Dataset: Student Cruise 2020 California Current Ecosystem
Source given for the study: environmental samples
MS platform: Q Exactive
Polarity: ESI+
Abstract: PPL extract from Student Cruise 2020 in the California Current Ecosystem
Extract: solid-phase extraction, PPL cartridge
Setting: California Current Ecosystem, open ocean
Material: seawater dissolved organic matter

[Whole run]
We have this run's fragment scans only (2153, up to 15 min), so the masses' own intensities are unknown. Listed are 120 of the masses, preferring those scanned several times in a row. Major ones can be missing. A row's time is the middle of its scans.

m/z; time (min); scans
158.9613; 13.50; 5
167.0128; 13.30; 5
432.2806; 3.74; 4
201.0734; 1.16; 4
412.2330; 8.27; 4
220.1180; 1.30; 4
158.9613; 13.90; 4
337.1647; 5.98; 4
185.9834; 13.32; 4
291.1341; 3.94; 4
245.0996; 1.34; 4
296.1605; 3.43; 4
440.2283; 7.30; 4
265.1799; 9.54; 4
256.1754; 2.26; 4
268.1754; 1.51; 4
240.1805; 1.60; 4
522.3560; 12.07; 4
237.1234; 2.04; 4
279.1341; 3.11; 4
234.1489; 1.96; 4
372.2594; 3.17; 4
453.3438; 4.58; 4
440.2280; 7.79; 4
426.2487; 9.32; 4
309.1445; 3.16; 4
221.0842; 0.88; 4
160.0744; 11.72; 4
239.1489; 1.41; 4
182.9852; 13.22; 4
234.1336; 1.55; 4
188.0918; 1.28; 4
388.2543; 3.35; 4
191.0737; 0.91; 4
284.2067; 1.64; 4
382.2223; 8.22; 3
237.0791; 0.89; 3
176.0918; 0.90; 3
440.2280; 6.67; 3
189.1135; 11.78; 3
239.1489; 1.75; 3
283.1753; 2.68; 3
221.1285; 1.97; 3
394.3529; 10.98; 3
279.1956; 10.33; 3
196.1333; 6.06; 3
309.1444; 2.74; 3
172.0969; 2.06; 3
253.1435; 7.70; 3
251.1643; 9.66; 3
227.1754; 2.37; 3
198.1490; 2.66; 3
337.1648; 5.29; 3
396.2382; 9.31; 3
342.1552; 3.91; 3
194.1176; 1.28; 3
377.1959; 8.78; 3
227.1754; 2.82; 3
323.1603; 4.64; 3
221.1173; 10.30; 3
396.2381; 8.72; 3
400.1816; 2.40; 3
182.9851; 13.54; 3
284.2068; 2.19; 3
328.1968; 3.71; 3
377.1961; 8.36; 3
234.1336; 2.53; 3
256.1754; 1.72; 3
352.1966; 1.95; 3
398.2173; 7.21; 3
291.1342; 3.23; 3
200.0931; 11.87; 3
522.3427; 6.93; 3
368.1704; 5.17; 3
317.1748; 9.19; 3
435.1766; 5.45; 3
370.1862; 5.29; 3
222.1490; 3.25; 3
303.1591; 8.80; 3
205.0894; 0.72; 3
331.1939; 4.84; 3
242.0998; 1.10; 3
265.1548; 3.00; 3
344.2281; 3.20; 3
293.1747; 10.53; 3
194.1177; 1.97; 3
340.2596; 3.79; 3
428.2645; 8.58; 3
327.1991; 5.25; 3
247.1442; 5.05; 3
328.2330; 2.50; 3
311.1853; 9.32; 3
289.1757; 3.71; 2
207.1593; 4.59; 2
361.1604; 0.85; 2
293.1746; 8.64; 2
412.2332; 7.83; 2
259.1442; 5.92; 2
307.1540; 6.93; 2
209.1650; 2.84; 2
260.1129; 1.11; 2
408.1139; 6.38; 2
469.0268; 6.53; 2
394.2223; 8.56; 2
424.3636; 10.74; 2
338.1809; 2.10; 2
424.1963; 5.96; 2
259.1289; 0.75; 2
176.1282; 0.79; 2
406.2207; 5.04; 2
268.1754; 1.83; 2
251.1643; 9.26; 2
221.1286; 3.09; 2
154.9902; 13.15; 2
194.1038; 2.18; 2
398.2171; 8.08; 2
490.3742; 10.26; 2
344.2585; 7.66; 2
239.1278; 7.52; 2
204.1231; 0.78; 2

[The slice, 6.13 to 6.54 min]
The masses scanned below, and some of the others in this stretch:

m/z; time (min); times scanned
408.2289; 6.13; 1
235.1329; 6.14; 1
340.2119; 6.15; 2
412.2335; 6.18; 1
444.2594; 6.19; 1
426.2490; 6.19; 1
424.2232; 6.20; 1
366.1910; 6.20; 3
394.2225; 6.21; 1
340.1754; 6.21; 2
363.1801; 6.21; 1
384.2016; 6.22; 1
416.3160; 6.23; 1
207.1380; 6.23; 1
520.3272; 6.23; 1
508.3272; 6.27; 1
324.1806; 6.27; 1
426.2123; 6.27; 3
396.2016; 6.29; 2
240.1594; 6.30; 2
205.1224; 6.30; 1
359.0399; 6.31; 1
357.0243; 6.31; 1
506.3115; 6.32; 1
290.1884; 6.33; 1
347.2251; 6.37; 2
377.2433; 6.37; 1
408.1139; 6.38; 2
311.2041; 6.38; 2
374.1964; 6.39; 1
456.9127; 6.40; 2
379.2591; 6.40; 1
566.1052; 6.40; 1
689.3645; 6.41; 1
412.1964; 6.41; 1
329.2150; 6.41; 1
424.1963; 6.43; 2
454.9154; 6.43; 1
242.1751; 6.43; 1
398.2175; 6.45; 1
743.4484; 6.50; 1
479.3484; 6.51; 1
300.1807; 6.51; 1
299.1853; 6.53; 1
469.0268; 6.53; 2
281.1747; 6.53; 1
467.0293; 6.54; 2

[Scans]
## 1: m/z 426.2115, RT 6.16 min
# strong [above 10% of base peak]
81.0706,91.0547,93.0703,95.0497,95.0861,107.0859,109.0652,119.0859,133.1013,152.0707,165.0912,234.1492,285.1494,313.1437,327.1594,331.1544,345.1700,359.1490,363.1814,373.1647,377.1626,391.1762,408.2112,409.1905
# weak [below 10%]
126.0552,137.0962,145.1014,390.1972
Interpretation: Composition C21H32NO8+; not identified further. (p = 0.97).
Annotated peaks: 391.1762 C21H27O7+ (loss of H2O + NH3); 363.1814 C20H27O6+ (loss of CH5NO2); 345.1700 C20H25O5+; 331.1544 C19H23O5+; 327.1594 C20H23O4+; 313.1437 C19H21O4+; 285.1494 C18H21O3+; 234.1492 C14H20NO2+; 165.0912 C10H13O2+; 152.0707 C8H10NO2+; 137.0962 C9H13O+; 119.0859 C9H11+; 109.0652 C7H9O+; 107.0859 C8H11+; 95.0861 C7H11+; 95.0497 C6H7O+; 93.0703 C7H9+; 91.0547 C7H7+; 81.0706 C6H9+

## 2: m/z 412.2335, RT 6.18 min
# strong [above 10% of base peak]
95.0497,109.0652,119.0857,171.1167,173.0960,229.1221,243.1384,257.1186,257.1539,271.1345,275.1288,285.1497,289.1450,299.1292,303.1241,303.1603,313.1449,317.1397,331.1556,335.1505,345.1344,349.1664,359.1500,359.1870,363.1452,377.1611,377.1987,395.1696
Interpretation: Neutral losses: H2O + NH3 to 377.1987. Low-mass fragments fit 119.0857 C9H11+, 109.0652 C7H9O+, 95.0497 C6H7O+.

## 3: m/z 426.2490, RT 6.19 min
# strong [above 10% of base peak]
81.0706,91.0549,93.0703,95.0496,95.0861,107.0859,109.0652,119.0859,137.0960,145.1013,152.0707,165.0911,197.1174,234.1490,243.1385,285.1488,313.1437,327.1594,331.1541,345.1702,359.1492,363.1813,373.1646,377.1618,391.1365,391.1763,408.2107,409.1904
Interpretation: Composition C22H36NO7+; not identified further. Another ion of the same compound would help confirm this. (p = 0.97).
Annotated peaks: 363.1813 C20H27O6+; 345.1702 C20H25O5+; 327.1594 C20H23O4+; 313.1437 C19H21O4+; 234.1490 C14H20NO2+; 197.1174 C11H17O3+; 165.0911 C10H13O2+; 152.0707 C8H10NO2+; 137.0960 C9H13O+; 119.0859 C9H11+; 109.0652 C7H9O+; 107.0859 C8H11+; 95.0861 C7H11+; 95.0496 C6H7O+; 93.0703 C7H9+; 91.0549 C7H7+; 81.0706 C6H9+

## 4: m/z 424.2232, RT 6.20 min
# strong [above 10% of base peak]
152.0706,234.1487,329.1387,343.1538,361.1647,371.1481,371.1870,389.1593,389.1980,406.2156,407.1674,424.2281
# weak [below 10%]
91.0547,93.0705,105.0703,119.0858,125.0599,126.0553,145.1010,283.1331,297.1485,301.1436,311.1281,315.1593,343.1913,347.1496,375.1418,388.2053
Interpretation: Low-mass fragments fit 126.0553 C6H8NO2+, 125.0599 C7H9O2+, 119.0858 C9H11+, 105.0703 C8H9+, 93.0705 C7H9+, 91.0547 C7H7+.

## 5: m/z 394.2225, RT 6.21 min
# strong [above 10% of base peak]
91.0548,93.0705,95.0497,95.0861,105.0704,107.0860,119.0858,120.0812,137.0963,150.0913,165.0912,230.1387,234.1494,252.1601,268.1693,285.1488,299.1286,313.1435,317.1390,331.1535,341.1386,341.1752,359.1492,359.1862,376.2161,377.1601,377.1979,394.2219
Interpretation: Composition C21H32NO6+; not identified further. (p = 0.96).
Annotated peaks: 394.2219 precursor; 377.1979 C21H29O6+ (loss of NH3); 359.1862 C21H27O5+ (loss of H2O + NH3); 341.1752 C21H25O4+ (loss of 2 H2O + NH3); 317.1390 C18H21O5+; 299.1286 C18H19O4+; 285.1488 C18H21O3+; 252.1601 C14H22NO3+; 234.1494 C14H20NO2+; 230.1387 C11H20NO4+; 165.0912 C10H13O2+; 150.0913 C9H12NO+; 137.0963 C9H13O+; 120.0812 C8H10N+; 119.0858 C9H11+; 107.0860 C8H11+; 105.0704 C8H9+; 95.0861 C7H11+; 95.0497 C6H7O+; 93.0705 C7H9+; 91.0548 C7H7+

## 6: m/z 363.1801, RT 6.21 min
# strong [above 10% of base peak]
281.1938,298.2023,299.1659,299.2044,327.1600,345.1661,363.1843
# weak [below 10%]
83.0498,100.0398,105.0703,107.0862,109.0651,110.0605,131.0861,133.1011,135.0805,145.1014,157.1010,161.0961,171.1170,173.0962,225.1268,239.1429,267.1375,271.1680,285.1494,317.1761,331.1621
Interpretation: C20H27O6+; most likely C20H26O6 as [M+H]+. No structure assigned. Much of the strong signal is not assigned to this ion.

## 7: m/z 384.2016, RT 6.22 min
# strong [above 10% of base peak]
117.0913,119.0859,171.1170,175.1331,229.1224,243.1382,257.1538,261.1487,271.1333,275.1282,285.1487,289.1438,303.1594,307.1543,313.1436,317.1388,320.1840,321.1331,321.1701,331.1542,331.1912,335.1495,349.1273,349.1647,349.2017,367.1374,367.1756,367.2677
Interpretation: C19H30NO7+; most likely C19H26O7 as [M+NH4]+. No structure assigned. (p = 0.95).
Annotated peaks: 367.1756 C19H27O7+ (loss of NH3); 335.1495 C18H23O6+; 321.1701 C18H25O5+ (loss of CH5NO2); 317.1388 C18H21O5+; 307.1543 C17H23O5+ (loss of C2H7NO2); 303.1594 C18H23O4+; 289.1438 C17H21O4+; 285.1487 C18H21O3+; 275.1282 C16H19O4+; 271.1333 C17H19O3+; 261.1487 C16H21O3+; 257.1538 C17H21O2+; 243.1382 C16H19O2+; 175.1331 C9H19O3+; 171.1170 C13H15+; 119.0859 C9H11+; 117.0913 C6H13O2+

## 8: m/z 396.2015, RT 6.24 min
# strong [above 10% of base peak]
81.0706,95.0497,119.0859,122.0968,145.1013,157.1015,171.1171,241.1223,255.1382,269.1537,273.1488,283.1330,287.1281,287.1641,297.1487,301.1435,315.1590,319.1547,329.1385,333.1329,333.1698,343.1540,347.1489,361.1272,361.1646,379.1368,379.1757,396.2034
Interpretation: C20H30NO7+; most likely C20H26O7 as [M+NH4]+. No structure assigned. (p = 0.97).
Annotated peaks: 396.2034 precursor; 379.1757 C20H27O7+ (loss of NH3); 329.1385 C19H21O5+; 319.1547 C18H23O5+ (loss of C2H7NO2); 297.1487 C19H21O3+; 287.1281 C17H19O4+; 283.1330 C18H19O3+; 273.1488 C17H21O3+; 269.1537 C18H21O2+; 255.1382 C17H19O2+; 171.1171 C13H15+; 157.1015 C12H13+; 119.0859 C9H11+; 95.0497 C6H7O+; 81.0706 C6H9+

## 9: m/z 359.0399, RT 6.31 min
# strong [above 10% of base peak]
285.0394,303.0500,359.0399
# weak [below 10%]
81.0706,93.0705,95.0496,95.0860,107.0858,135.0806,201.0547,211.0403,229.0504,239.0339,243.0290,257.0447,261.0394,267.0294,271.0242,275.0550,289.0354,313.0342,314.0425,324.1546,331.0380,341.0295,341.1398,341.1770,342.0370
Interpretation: C17H11O9+; most likely C17H10O9 as [M+H]+. No structure assigned.

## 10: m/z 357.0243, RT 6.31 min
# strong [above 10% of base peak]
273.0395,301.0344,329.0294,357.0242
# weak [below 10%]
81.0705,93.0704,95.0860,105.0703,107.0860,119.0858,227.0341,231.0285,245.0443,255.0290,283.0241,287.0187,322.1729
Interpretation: C17H9O9+; most likely C17H8O9 as [M+H]+. No structure assigned.

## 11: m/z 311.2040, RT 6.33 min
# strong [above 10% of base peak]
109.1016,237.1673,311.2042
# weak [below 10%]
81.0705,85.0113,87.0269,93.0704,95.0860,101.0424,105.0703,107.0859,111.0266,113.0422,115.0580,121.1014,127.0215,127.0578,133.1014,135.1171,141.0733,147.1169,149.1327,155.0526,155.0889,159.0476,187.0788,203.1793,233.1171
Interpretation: Low-mass fragments fit 149.1327 C11H17+, 147.1169 C11H15+, 135.1171 C10H15+, 109.1016 C8H13+, 107.0859 C8H11+, 105.0703 C8H9+, 95.0860 C7H11+, 93.0704 C7H9+, 81.0705 C6H9+.

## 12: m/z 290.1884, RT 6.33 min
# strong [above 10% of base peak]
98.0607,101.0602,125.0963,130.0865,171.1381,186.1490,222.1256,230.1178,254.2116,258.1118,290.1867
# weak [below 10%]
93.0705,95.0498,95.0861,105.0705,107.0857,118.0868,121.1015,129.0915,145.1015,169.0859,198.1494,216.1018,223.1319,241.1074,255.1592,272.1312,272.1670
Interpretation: Neutral losses: HCl to 254.2116, C5H8 to 222.1256. Low-mass fragments fit 171.1381 C10H19O2+, 130.0865 C6H12NO2+, 129.0915 C7H13O2+, 125.0963 C8H13O+, 107.0857 C8H11+, 101.0602 C5H9O2+, 98.0607 C5H8NO+. Formula candidates: C14H29NO3P+, score 0.36.

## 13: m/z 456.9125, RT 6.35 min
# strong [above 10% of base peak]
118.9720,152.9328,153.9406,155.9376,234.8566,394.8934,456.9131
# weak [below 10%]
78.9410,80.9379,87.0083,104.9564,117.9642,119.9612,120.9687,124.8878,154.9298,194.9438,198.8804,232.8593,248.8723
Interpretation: Reads as inorganic or metal-containing ion. (p = 0.80)

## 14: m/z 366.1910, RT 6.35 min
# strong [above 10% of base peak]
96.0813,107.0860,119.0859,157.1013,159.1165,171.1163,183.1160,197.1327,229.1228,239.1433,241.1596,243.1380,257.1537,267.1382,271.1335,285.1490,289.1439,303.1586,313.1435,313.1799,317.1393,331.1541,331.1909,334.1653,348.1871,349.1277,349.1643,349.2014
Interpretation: C19H28NO6+; most likely C19H24O6 as [M+NH4]+. No structure assigned.

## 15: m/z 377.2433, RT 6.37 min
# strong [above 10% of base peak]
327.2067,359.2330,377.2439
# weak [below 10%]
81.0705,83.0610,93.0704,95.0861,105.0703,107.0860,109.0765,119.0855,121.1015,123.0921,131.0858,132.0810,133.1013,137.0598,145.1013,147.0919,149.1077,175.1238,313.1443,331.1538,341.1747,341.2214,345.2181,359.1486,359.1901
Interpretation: Composition C21H33N2O4+; not identified further. This scan alone may not settle the call.

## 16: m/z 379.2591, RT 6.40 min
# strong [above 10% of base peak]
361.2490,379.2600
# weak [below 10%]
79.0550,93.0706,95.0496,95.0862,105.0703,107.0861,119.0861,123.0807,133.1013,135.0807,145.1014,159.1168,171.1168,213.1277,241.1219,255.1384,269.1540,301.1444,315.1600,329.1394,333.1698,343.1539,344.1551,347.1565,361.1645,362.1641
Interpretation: Ion formula probably C21H35N2O4+. (p = 0.59).
Annotated peaks: 379.2600 precursor; 361.2490 C21H33N2O3+ (loss of H2O); 269.1540 C18H21O2+; 171.1168 C13H15+; 159.1168 C12H15+; 135.0807 C9H11O+; 123.0807 C8H11O+; 119.0861 C9H11+; 107.0861 C8H11+; 105.0703 C8H9+; 95.0862 C7H11+; 95.0496 C6H7O+; 93.0706 C7H9+; 79.0550 C6H7+

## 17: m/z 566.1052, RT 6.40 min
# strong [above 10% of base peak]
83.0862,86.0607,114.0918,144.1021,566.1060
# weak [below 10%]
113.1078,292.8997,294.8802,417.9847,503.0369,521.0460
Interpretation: Low-mass fragments fit 144.1021 C7H14NO2+, 114.0918 C6H12NO+, 86.0607 C4H8NO+, 83.0862 C6H11+.

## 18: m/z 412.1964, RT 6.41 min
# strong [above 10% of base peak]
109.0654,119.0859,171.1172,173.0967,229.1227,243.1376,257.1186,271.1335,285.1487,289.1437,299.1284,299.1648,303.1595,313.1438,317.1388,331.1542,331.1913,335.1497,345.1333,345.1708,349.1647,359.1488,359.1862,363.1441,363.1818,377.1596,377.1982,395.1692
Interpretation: C20H30NO8+; most likely C20H26O8 as [M+NH4]+. No structure assigned.

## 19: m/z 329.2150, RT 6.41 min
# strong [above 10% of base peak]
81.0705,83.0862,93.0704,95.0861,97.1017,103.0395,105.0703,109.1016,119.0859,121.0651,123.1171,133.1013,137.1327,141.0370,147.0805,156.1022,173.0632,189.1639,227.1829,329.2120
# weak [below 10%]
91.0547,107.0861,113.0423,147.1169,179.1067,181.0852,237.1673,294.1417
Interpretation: Low-mass fragments fit 137.1327 C10H17+, 123.1171 C9H15+, 121.0651 C8H9O+, 119.0859 C9H11+, 109.1016 C8H13+, 107.0861 C8H11+, 105.0703 C8H9+, 103.0395 C4H7O3+, 97.1017 C7H13+, 95.0861 C7H11+, 93.0704 C7H9+, 91.0547 C7H7+, 83.0862 C6H11+, 81.0705 C6H9+. Possible markers: 91.0547 (benzyl or tropylium).

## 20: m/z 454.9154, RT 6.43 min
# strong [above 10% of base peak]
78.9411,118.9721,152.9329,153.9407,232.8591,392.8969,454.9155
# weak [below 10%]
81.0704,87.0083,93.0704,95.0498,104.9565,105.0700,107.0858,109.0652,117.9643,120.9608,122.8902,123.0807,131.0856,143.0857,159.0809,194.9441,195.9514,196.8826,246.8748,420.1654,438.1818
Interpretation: Reads as inorganic or metal-containing ion. (p = 0.80)

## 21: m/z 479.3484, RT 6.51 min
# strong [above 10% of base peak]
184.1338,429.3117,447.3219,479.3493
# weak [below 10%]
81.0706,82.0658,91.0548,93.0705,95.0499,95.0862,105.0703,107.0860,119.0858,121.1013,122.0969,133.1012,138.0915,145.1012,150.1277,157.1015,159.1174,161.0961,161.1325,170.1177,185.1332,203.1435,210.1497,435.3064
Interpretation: C27H47N2O5+; most likely C27H46N2O5 as [M+H]+. No structure assigned. (p = 0.97).
Annotated peaks: 479.3493 precursor; 429.3117 C26H41N2O3+; 210.1497 C12H20NO2+; 203.1435 C14H19O+; 185.1332 C14H17+; 184.1338 C10H18NO2+; 170.1177 C9H16NO2+; 161.1325 C12H17+; 161.0961 C11H13O+; 159.1174 C12H15+; 157.1015 C12H13+; 150.1277 C10H16N+; 138.0915 C8H12NO+; 122.0969 C8H12N+; 119.0858 C9H11+; 107.0860 C8H11+; 105.0703 C8H9+; 95.0862 C7H11+; 95.0499 C6H7O+; 93.0705 C7H9+; 91.0548 C7H7+; 82.0658 C5H8N+; 81.0706 C6H9+

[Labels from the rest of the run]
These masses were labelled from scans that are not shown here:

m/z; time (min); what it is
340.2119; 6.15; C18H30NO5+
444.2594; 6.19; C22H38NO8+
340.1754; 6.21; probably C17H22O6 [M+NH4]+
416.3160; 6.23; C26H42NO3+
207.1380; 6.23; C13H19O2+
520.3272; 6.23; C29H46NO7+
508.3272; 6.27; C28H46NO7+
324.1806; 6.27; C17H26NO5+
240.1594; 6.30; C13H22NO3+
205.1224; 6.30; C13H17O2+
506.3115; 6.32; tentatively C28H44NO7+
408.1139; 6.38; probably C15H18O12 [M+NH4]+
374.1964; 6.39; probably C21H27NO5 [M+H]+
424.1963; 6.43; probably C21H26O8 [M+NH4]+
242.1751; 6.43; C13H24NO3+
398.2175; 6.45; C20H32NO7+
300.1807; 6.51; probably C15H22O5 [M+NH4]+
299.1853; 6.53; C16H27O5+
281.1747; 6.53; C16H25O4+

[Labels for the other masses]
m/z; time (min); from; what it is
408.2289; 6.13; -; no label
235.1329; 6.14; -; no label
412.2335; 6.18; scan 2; no label
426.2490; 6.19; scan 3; probably C22H36NO7+
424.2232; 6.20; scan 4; no label
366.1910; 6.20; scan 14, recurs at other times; probably C19H24O6 [M+NH4]+ (perhaps background, or a peak's tail)
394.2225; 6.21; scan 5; C21H32NO6+
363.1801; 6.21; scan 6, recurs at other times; probably C20H26O6 [M+H]+ (the spectrum may be mixed) (perhaps background, or a peak's tail)
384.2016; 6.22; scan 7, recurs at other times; probably C19H26O7 [M+NH4]+ (perhaps background, or a peak's tail)
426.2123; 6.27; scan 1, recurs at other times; C21H32NO8+ (perhaps background, or a peak's tail)
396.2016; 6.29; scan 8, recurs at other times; probably C20H26O7 [M+NH4]+ (perhaps background, or a peak's tail)
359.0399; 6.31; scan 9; probably C17H10O9 [M+H]+
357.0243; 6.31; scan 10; probably C17H8O9 [M+H]+
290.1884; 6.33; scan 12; no label
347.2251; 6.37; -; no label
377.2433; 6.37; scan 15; probably C21H33N2O4+
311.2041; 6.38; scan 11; no label
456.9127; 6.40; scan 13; probably an inorganic or metal-containing ion
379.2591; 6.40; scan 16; tentatively C21H35N2O4+
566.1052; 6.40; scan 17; no label
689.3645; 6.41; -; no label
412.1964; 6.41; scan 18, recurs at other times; probably C20H26O8 [M+NH4]+ (perhaps background, or a peak's tail)
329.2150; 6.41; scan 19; no label
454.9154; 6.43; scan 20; probably an inorganic or metal-containing ion
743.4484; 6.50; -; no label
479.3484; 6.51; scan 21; probably C27H46N2O5 [M+H]+
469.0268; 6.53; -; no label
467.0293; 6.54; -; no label